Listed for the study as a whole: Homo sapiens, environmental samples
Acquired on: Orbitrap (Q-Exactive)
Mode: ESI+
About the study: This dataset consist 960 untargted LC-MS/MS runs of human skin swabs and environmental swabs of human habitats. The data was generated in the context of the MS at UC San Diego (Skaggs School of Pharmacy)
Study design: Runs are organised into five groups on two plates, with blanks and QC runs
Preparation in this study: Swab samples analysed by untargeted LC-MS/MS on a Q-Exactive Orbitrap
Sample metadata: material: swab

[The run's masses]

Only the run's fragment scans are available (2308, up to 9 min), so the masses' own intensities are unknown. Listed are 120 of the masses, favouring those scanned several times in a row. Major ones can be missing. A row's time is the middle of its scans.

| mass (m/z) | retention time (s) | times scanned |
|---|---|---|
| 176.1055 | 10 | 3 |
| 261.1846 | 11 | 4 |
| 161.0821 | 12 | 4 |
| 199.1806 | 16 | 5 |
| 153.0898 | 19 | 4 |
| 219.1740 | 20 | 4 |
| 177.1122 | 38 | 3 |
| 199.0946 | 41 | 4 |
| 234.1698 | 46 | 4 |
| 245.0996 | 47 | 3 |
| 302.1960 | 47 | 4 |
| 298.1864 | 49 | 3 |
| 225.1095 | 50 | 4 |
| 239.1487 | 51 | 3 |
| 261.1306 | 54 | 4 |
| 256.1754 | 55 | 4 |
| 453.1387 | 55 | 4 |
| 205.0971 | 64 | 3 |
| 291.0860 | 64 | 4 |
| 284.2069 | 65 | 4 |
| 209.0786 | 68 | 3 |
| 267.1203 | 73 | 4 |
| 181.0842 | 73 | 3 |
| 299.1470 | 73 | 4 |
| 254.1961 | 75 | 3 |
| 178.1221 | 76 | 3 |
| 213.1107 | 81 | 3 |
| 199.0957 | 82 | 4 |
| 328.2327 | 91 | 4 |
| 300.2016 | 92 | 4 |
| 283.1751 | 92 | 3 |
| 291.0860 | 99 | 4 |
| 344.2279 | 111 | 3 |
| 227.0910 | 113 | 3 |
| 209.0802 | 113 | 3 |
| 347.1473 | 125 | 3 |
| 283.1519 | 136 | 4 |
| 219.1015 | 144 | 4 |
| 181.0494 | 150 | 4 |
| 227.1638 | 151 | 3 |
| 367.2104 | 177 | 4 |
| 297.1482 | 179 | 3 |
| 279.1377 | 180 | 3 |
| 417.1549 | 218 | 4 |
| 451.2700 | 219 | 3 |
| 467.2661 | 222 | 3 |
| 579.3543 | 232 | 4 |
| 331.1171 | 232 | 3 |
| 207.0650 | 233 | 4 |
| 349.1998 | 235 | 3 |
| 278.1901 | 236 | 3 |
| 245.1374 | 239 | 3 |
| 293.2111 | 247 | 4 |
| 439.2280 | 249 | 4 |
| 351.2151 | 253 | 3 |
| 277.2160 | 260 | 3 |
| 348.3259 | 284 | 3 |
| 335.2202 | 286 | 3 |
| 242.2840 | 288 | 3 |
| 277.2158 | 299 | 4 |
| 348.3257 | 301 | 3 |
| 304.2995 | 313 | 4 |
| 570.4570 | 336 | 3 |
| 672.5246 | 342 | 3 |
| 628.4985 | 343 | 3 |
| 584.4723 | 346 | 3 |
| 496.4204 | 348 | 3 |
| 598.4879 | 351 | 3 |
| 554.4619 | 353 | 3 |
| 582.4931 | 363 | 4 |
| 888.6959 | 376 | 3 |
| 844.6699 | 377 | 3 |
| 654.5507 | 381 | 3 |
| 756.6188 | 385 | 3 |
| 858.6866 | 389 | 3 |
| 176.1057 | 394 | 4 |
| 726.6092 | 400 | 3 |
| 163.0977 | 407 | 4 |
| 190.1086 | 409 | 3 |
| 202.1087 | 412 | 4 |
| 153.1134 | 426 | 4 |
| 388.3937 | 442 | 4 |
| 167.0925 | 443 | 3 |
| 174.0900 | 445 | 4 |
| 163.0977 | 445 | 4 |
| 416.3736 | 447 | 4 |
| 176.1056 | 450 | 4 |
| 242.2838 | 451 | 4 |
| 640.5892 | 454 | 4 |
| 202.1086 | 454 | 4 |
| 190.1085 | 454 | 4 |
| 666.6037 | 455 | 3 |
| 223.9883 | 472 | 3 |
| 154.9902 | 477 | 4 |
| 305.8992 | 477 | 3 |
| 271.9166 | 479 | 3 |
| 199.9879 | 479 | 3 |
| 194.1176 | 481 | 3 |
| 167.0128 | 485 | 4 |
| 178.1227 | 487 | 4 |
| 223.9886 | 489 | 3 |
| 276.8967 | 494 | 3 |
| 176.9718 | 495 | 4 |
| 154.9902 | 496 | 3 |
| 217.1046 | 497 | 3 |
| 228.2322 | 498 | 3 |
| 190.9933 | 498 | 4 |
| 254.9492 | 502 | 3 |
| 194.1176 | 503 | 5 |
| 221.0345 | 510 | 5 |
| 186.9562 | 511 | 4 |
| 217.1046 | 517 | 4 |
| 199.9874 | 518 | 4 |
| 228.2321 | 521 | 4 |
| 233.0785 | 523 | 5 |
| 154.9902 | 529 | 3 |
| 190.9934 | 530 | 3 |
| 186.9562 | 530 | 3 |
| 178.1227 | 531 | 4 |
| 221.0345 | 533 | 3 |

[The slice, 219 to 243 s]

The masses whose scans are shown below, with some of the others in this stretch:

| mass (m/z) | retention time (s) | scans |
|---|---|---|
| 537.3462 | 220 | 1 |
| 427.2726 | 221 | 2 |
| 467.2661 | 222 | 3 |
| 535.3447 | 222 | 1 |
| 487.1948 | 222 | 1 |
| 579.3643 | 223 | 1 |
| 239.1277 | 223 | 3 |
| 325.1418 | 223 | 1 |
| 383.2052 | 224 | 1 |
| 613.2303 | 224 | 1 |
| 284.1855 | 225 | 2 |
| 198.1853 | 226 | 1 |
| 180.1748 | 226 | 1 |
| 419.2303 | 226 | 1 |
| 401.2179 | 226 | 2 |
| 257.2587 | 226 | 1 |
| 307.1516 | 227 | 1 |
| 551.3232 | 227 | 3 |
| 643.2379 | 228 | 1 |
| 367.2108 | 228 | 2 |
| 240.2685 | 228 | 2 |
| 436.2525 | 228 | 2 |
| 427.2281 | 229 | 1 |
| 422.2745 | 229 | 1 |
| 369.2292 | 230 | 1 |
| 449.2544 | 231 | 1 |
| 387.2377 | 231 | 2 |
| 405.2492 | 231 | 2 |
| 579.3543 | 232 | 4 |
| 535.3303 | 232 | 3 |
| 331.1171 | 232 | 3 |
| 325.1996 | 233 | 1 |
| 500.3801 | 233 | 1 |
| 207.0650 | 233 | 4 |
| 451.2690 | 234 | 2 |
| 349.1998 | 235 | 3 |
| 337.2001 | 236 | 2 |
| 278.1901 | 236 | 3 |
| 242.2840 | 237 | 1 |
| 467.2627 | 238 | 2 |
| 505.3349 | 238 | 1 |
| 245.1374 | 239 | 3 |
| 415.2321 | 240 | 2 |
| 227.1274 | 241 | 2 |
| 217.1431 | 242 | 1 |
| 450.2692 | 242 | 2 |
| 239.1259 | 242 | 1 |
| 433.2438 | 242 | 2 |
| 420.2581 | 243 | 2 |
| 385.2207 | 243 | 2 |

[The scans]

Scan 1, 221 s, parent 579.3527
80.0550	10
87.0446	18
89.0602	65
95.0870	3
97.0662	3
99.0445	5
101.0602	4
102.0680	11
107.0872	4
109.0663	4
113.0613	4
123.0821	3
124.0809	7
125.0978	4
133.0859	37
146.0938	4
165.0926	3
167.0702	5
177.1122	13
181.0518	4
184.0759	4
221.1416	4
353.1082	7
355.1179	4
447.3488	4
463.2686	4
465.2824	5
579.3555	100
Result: Best ion formula, uncertain: C32H51O9+. A better scan would help confirm this. Confidence 0.75.
Annotated peaks:
579.3555 = precursor
463.2686 = C26H39O7+
447.3488 = C28H47O4+
167.0702 = C9H11O3+
101.0602 = C5H9O2+
99.0445 = C5H7O2+
87.0446 = C4H7O2+

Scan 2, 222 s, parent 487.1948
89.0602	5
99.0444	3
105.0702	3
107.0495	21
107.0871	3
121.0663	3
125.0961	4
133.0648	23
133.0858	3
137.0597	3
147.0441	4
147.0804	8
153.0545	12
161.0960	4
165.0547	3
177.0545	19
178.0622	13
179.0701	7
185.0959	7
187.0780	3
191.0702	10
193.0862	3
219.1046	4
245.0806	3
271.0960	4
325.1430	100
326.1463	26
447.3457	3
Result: Best ion formula, uncertain: C26H31O9+. A better scan would help confirm this. Confidence 0.73.
Annotated peaks:
325.1430 = C20H21O4+
271.0960 = C16H15O4+
191.0702 = C11H11O3+
185.0959 = C13H13O+
179.0701 = C10H11O3+
178.0622 = C10H10O3+•
177.0545 = C10H9O3+
153.0545 = C8H9O3+
147.0804 = C10H11O+
147.0441 = C9H7O2+
133.0648 = C9H9O+
107.0495 = C7H7O+
89.0602 = C4H9O2+

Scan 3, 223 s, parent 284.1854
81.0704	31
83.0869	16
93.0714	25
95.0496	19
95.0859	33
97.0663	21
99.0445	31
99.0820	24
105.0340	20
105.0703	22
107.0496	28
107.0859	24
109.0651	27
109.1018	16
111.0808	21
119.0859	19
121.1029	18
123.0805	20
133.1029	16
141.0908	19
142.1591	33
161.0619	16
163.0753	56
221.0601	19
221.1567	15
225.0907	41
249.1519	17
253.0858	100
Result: The ion is C15H26NO4+. Much of the strong signal is not assigned to this ion.

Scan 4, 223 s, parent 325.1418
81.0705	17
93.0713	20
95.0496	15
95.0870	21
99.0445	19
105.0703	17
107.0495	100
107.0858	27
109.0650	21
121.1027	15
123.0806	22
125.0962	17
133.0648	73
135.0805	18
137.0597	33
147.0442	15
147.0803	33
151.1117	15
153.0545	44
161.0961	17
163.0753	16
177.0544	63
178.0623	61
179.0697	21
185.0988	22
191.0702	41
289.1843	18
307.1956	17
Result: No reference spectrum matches. Tentative formulas, best first: C20H21O4+ 0.29; C13H26O7P+ 0.13. Low-mass fragments fit 151.1117 C10H15O+, 135.0805 C9H11O+, 125.0962 C8H13O+, 123.0806 C8H11O+, 109.0650 C7H9O+, 107.0858 C8H11+, 107.0495 C7H7O+, 105.0703 C8H9+, 99.0445 C5H7O2+, 95.0496 C6H7O+, 81.0705 C6H9+.

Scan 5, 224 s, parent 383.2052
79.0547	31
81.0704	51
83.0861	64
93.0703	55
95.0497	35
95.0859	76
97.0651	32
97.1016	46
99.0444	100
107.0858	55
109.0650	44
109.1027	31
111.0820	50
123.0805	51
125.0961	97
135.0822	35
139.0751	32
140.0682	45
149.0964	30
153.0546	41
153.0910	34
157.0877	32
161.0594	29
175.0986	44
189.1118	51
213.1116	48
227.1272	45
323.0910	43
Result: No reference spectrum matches. Tentative formulas, best first: C20H31O7+ 0.25. Low-mass fragments fit 149.0964 C10H13O+, 125.0961 C8H13O+, 123.0805 C8H11O+, 109.0650 C7H9O+, 107.0858 C8H11+, 99.0444 C5H7O2+, 97.1016 C7H13+, 97.0651 C6H9O+, 95.0859 C7H11+, 95.0497 C6H7O+, 93.0703 C7H9+, 83.0861 C6H11+, 81.0704 C6H9+, 79.0547 C6H7+.

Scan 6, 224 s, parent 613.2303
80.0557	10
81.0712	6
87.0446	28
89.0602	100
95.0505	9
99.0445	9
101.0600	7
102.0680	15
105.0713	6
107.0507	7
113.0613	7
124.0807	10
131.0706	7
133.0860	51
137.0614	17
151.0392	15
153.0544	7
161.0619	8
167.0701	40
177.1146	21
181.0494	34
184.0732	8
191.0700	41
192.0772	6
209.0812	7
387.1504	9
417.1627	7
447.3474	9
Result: C32H37O12+; most likely C32H36O12 as [M+H]+. No structure assigned. Confidence 0.75. Likely class: Furanoid lignans. A better scan would help confirm this.
Annotated peaks:
387.1504 = C14H27O12+
209.0812 = C11H13O4+
191.0700 = C11H11O3+
181.0494 = C9H9O4+
167.0701 = C9H11O3+
153.0544 = C8H9O3+
151.0392 = C8H7O3+
131.0706 = C6H11O3+
101.0600 = C5H9O2+
99.0445 = C5H7O2+
89.0602 = C4H9O2+
87.0446 = C4H7O2+

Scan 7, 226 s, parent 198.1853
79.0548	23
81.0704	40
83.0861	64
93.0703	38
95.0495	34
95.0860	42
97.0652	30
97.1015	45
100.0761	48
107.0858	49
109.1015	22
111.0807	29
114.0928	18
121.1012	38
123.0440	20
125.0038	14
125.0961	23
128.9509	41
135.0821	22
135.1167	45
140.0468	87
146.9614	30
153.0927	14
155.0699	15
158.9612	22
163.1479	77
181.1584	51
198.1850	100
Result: The ion is C12H24NO+. Confidence 1.00.
Annotated peaks:
198.1850 = precursor
181.1584 = C12H21O+ (loss of NH3)
163.1479 = C12H19+ (loss of H2O + NH3)
135.1167 = C10H15+
125.0961 = C8H13O+ (loss of C4H11N)
121.1012 = C9H13+
111.0807 = C7H11O+ (loss of C5H13N)
109.1015 = C8H13+ (loss of C4H11NO)
107.0858 = C8H11+
100.0761 = C5H10NO+ (loss of C7H14)
97.1015 = C7H13+
97.0652 = C6H9O+
95.0860 = C7H11+
95.0495 = C6H7O+
93.0703 = C7H9+
83.0861 = C6H11+
81.0704 = C6H9+
79.0548 = C6H7+

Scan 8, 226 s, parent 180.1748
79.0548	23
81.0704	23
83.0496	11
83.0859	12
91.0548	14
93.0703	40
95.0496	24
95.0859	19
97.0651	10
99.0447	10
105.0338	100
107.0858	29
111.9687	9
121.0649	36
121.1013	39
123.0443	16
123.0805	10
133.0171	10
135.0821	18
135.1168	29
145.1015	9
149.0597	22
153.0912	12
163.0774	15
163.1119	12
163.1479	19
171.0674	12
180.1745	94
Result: The ion is C12H22N+. May be an in-source fragment.

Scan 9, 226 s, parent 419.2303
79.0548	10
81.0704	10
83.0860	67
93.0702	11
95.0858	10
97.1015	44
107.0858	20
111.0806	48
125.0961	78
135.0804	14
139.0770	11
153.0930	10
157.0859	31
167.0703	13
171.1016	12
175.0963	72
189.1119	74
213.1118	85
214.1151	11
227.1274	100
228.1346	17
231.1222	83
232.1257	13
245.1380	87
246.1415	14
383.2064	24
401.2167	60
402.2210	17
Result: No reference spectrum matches. Formula: undetermined. Low-mass fragments fit 125.0961 C8H13O+, 111.0806 C7H11O+, 107.0858 C8H11+, 97.1015 C7H13+, 95.0858 C7H11+, 93.0702 C7H9+, 83.0860 C6H11+, 81.0704 C6H9+, 79.0548 C6H7+.

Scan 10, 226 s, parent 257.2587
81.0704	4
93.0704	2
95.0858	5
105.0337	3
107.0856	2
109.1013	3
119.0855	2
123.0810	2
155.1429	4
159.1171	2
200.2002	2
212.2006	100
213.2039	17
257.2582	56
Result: Likely N-[3-(dimethylamino)propyl]decanamide, CCCCCCCCCC(=O)NCCCN(C)C (C15H32N2O, [M+H]+). Confidence 0.76. Likely class: Fatty Acyls.
Annotated peaks:
257.2582 = precursor
212.2006 = C13H26NO+ (loss of C2H7N)
155.1429 = C10H19O+
95.0858 = C7H11+
Structure candidates for C15H32N2O [M+H]+, most likely first:
76% N-[3-(dimethylamino)propyl]decanamide, CCCCCCCCCC(=O)NCCCN(C)C
24% other

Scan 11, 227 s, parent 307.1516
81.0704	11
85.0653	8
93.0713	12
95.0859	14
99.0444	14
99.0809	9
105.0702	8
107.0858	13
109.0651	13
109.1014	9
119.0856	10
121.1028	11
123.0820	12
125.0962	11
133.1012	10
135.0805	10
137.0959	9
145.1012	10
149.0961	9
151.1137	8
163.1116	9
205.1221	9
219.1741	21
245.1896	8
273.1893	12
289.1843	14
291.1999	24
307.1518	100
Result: C15H24NaO5+; most likely C15H24O5 as [M+Na]+. No structure assigned. Confidence 0.90.
Annotated peaks:
307.1518 = precursor
205.1221 = C13H17O2+
163.1116 = C11H15O+
149.0961 = C10H13O+
145.1012 = C11H13+
137.0959 = C9H13O+
135.0805 = C9H11O+
125.0962 = C8H13O+
119.0856 = C9H11+
109.1014 = C8H13+
109.0651 = C7H9O+
107.0858 = C8H11+
105.0702 = C8H9+
99.0809 = C6H11O+
99.0444 = C5H7O2+
95.0859 = C7H11+
85.0653 = C5H9O+
81.0704 = C6H9+

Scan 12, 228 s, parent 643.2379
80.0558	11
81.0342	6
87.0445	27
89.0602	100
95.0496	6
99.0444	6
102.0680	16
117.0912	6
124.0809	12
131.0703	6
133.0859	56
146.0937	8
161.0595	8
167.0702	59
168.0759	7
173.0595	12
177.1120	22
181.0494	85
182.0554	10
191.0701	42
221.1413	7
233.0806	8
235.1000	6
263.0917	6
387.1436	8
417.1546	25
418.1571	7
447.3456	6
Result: C33H39O13+; most likely C33H38O13 as [M+H]+. No structure assigned. Confidence 0.71.
Annotated peaks:
417.1546 = C22H25O8+
387.1436 = C21H23O7+
263.0917 = C14H15O5+
233.0806 = C13H13O4+
191.0701 = C11H11O3+
181.0494 = C9H9O4+
177.1120 = C8H17O4+
173.0595 = C11H9O2+
167.0702 = C9H11O3+
161.0595 = C10H9O2+
131.0703 = C6H11O3+
117.0912 = C6H13O2+
99.0444 = C5H7O2+
95.0496 = C6H7O+
89.0602 = C4H9O2+
87.0445 = C4H7O2+
81.0342 = C5H5O+

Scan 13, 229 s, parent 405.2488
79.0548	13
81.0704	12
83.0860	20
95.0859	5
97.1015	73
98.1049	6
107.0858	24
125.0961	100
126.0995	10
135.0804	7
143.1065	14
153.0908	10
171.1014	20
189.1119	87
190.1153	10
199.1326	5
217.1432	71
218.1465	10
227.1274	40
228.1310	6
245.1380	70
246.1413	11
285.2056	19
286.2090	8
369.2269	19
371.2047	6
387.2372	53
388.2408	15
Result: Best ion formula, uncertain: C20H37O8+.
Annotated peaks:
387.2372 = C20H35O7+ (loss of H2O)
369.2269 = C20H33O6+ (loss of 2 H2O)
285.2056 = C16H29O4+
245.1380 = C12H21O5+
227.1274 = C12H19O4+
217.1432 = C11H21O4+
199.1326 = C11H19O3+
189.1119 = C9H17O4+
171.1014 = C9H15O3+
153.0908 = C9H13O2+
143.1065 = C8H15O2+
135.0804 = C9H11O+
125.0961 = C8H13O+
107.0858 = C8H11+
97.1015 = C7H13+
95.0859 = C7H11+
83.0860 = C6H11+
81.0704 = C6H9+
79.0548 = C6H7+

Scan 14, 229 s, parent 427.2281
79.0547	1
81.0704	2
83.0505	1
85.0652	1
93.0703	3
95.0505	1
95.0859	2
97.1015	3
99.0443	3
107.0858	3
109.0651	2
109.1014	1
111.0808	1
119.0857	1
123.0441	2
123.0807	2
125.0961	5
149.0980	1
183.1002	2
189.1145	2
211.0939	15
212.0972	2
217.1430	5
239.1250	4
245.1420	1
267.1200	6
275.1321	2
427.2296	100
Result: Best ion formula, uncertain: C20H36NaO8+.
Annotated peaks:
427.2296 = precursor
267.1200 = C12H20NaO5+
239.1250 = C11H20NaO4+
217.1430 = C11H21O4+
211.0939 = C9H16NaO4+
183.1002 = C8H16NaO3+
125.0961 = C8H13O+
123.0807 = C8H11O+
123.0441 = C7H7O2+
119.0857 = C9H11+
111.0808 = C7H11O+
109.1014 = C8H13+
109.0651 = C7H9O+
107.0858 = C8H11+
99.0443 = C5H7O2+
97.1015 = C7H13+
95.0859 = C7H11+
93.0703 = C7H9+
85.0652 = C5H9O+
81.0704 = C6H9+
79.0547 = C6H7+

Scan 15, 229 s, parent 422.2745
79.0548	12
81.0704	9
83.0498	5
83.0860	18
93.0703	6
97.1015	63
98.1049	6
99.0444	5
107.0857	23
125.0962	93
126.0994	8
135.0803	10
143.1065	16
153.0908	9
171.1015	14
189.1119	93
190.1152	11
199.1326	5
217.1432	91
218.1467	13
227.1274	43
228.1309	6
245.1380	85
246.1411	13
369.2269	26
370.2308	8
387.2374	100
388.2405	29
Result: Best ion formula, uncertain: C20H40NO8+.
Annotated peaks:
387.2374 = C20H35O7+ (loss of H2O + NH3)
369.2269 = C20H33O6+ (loss of 2 H2O + NH3)
245.1380 = C12H21O5+
227.1274 = C12H19O4+
217.1432 = C11H21O4+
199.1326 = C11H19O3+
189.1119 = C9H17O4+
171.1015 = C9H15O3+
153.0908 = C9H13O2+
143.1065 = C8H15O2+
135.0803 = C9H11O+
125.0962 = C8H13O+
107.0857 = C8H11+
99.0444 = C5H7O2+
97.1015 = C7H13+
93.0703 = C7H9+
83.0860 = C6H11+
83.0498 = C5H7O+
81.0704 = C6H9+
79.0548 = C6H7+

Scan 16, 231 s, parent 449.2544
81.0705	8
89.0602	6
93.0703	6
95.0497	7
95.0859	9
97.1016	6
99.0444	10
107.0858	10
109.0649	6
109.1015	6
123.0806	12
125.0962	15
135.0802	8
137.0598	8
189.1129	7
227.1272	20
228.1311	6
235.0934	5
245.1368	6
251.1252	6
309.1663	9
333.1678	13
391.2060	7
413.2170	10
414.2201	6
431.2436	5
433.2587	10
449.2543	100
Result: Best ion formula, uncertain: C20H42NaO7S+. This spectrum alone may not be enough to confirm it. Confidence 0.65.
Annotated peaks:
449.2543 = precursor
431.2436 = C20H40NaO6S+ (loss of H2O)
227.1272 = C12H19O4+
189.1129 = C9H17O4+
137.0598 = C8H9O2+
135.0802 = C9H11O+
125.0962 = C8H13O+
123.0806 = C8H11O+
109.1015 = C8H13+
109.0649 = C7H9O+
107.0858 = C8H11+
99.0444 = C5H7O2+
97.1016 = C7H13+
95.0859 = C7H11+
95.0497 = C6H7O+
93.0703 = C7H9+
89.0602 = C4H9O2+
81.0705 = C6H9+
Structure candidates for C20H42O7S [M+Na]+, most likely first:
44% 2-[2-(2-tetradecoxyethoxy)ethoxy]ethyl hydrogen sulfate, CCCCCCCCCCCCCCOCCOCCOCCOS(=O)(=O)O
56% other

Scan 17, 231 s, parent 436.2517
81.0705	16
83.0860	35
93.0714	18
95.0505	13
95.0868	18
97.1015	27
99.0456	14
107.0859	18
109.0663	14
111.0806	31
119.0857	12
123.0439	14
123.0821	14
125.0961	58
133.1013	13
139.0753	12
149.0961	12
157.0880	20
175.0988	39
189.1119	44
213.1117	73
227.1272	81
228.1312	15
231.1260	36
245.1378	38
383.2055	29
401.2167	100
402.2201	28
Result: Best ion formula, uncertain: C20H38NO9+. Confidence 0.85.
Annotated peaks:
401.2167 = C20H33O8+ (loss of H2O + NH3)
383.2055 = C20H31O7+ (loss of 2 H2O + NH3)
245.1378 = C12H21O5+
231.1260 = C14H17NO2+•
227.1272 = C12H19O4+
213.1117 = C11H17O4+
189.1119 = C9H17O4+
175.0988 = C11H13NO+•
157.0880 = C11H11N+•
149.0961 = C10H13O+
139.0753 = C8H11O2+
125.0961 = C8H13O+
123.0439 = C7H7O2+
119.0857 = C9H11+
111.0806 = C7H11O+
107.0859 = C8H11+
97.1015 = C7H13+
83.0860 = C6H11+
81.0705 = C6H9+

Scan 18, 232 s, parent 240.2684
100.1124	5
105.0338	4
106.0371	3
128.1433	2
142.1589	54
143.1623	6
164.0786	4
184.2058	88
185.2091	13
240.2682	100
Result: C16H34N+; most likely C16H34N as [M]+. No structure assigned. Confidence 0.91. Likely class: Organonitrogen compounds.
Annotated peaks:
240.2682 = precursor
184.2058 = C12H26N+ (loss of C4H8)
142.1589 = C9H20N+ (loss of C7H14)
100.1124 = C6H14N+
Structure candidates for C16H34N [M]+, most likely first:
28% [(E)-but-2-enyl]-tributylazanium, CC=CC[N+](CCCC)(CCCC)CCCC
16% tributyl(2-methylprop-2-enyl)azanium, C=C(C)C[N+](CCCC)(CCCC)CCCC
56% other

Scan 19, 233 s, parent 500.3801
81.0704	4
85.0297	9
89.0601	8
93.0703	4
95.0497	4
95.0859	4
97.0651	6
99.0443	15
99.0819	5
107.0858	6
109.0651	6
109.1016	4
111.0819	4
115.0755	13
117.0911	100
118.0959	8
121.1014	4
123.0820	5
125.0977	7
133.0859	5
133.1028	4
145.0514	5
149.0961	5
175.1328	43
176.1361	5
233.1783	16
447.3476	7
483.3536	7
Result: Tentatively PPG (8), CC(O)COC(C)COC(C)COC(C)COC(C)COC(C)COC(C)COC(C)CO or a related isomer (C24H50O9, [M+NH4]+). Confidence 0.57.
Annotated peaks:
483.3536 = C24H51O9+ (loss of NH3)
233.1783 = C15H23NO+•
175.1328 = C9H19O3+
149.0961 = C10H13O+
117.0911 = C6H13O2+
115.0755 = C6H11O2+
109.0651 = C7H9O+
107.0858 = C8H11+
99.0443 = C5H7O2+
97.0651 = C6H9O+
95.0859 = C7H11+
95.0497 = C6H7O+
93.0703 = C7H9+
89.0601 = C4H9O2+
81.0704 = C6H9+
Structure candidates for C24H50O9 [M+NH4]+, most likely first:
22% PPG (8), CC(O)COC(C)COC(C)COC(C)COC(C)COC(C)COC(C)COC(C)CO
4% CC(O)COC(C)COC(C)COC(C)COCC(C)OCC(C)OCC(C)OCC(C)O
3% OCCCOCCCOCCCOCCCOCCCOCCCOCCCOCCCO
71% other

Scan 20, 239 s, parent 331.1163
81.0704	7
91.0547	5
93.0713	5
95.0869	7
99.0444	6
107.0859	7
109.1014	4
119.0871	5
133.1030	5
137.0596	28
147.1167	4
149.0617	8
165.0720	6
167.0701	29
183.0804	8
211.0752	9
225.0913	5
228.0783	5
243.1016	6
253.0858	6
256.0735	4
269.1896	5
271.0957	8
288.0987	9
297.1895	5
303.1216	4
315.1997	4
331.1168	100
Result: C18H19O6+; most likely C18H18O6 as [M+H]+. No structure assigned. Confidence 0.79.
Annotated peaks:
331.1168 = precursor
288.0987 = C16H16O5+•
271.0957 = C16H15O4+ (loss of C2H4O2)
256.0735 = C15H12O4+•
253.0858 = C16H13O3+ (loss of C2H6O3)
243.1016 = C15H15O3+ (loss of C3H4O3)
228.0783 = C14H12O3+•
225.0913 = C15H13O2+
211.0752 = C14H11O2+
183.0804 = C13H11O+
167.0701 = C9H11O3+
147.1167 = C11H15+
137.0596 = C8H9O2+
109.1014 = C8H13+
107.0859 = C8H11+
99.0444 = C5H7O2+
91.0547 = C7H7+
81.0704 = C6H9+

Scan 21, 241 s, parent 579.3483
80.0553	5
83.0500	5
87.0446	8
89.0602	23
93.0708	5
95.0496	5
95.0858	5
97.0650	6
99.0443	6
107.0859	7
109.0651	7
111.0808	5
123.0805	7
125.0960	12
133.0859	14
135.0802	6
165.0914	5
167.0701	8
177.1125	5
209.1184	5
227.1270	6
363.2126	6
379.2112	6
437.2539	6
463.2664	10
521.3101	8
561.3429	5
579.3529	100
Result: Best ion formula, uncertain: C30H52NaO9+. This ion alone may not settle the call. Confidence 0.69.
Annotated peaks:
579.3529 = precursor
561.3429 = C30H50NaO8+ (loss of H2O)
463.2664 = C24H40NaO7+
437.2539 = C24H37O7+
209.1184 = C12H17O3+
177.1125 = C8H17O4+
167.0701 = C9H11O3+
165.0914 = C10H13O2+
135.0802 = C9H11O+
125.0960 = C8H13O+
123.0805 = C8H11O+
111.0808 = C7H11O+
109.0651 = C7H9O+
107.0859 = C8H11+
99.0443 = C5H7O2+
97.0650 = C6H9O+
95.0858 = C7H11+
95.0496 = C6H7O+
93.0708 = C7H9+
89.0602 = C4H9O2+
87.0446 = C4H7O2+
83.0500 = C5H7O+

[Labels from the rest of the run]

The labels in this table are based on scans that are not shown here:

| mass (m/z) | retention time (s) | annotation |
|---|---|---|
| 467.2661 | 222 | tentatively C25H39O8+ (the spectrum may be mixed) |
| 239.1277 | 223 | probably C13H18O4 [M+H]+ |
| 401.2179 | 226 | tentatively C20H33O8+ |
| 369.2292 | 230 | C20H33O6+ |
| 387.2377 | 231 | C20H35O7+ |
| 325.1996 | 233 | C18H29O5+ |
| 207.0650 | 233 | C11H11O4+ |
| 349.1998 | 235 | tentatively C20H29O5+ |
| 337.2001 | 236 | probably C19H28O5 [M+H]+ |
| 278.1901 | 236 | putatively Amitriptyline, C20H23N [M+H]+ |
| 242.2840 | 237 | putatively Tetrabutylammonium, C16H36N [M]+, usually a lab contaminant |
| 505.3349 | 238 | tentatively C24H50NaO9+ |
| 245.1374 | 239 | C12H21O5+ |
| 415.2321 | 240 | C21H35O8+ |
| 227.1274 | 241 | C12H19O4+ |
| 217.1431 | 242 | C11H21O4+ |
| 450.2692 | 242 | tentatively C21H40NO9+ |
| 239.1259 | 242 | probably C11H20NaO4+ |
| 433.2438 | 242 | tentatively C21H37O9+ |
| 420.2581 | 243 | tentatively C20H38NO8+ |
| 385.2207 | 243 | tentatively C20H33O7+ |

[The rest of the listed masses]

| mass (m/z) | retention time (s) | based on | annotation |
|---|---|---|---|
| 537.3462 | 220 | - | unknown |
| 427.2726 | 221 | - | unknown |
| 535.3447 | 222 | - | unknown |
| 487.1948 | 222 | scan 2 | tentatively C26H31O9+ |
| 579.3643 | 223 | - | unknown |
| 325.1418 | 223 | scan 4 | unknown |
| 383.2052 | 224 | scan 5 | unknown |
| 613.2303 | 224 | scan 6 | probably C32H36O12 [M+H]+ |
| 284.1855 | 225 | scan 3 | probably C15H26NO4+ (the spectrum may be mixed) |
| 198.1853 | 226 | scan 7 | C12H24NO+ |
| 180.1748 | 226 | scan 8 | probably C12H22N+ |
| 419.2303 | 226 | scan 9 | unknown |
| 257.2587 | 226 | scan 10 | likely N-[3-(dimethylamino)propyl]decanamide, C15H32N2O [M+H]+, usually a lab contaminant |
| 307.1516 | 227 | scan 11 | probably C15H24O5 [M+Na]+ |
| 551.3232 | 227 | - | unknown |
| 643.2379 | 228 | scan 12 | probably C33H38O13 [M+H]+ |
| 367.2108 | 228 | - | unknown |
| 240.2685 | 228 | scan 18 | probably C16H34N [M]+ |
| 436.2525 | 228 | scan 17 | tentatively C20H38NO9+ |
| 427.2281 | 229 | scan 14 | tentatively C20H36NaO8+ |
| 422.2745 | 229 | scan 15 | tentatively C20H40NO8+ |
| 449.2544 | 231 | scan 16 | tentatively C20H42NaO7S+ |
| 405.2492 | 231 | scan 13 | tentatively C20H37O8+ |
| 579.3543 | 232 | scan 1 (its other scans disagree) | tentatively C32H51O9+ |
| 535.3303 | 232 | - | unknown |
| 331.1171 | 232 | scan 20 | probably C18H18O6 [M+H]+ |
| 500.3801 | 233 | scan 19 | tentatively PPG (8) or an isomer, C24H50O9 [M+NH4]+, usually a lab contaminant |
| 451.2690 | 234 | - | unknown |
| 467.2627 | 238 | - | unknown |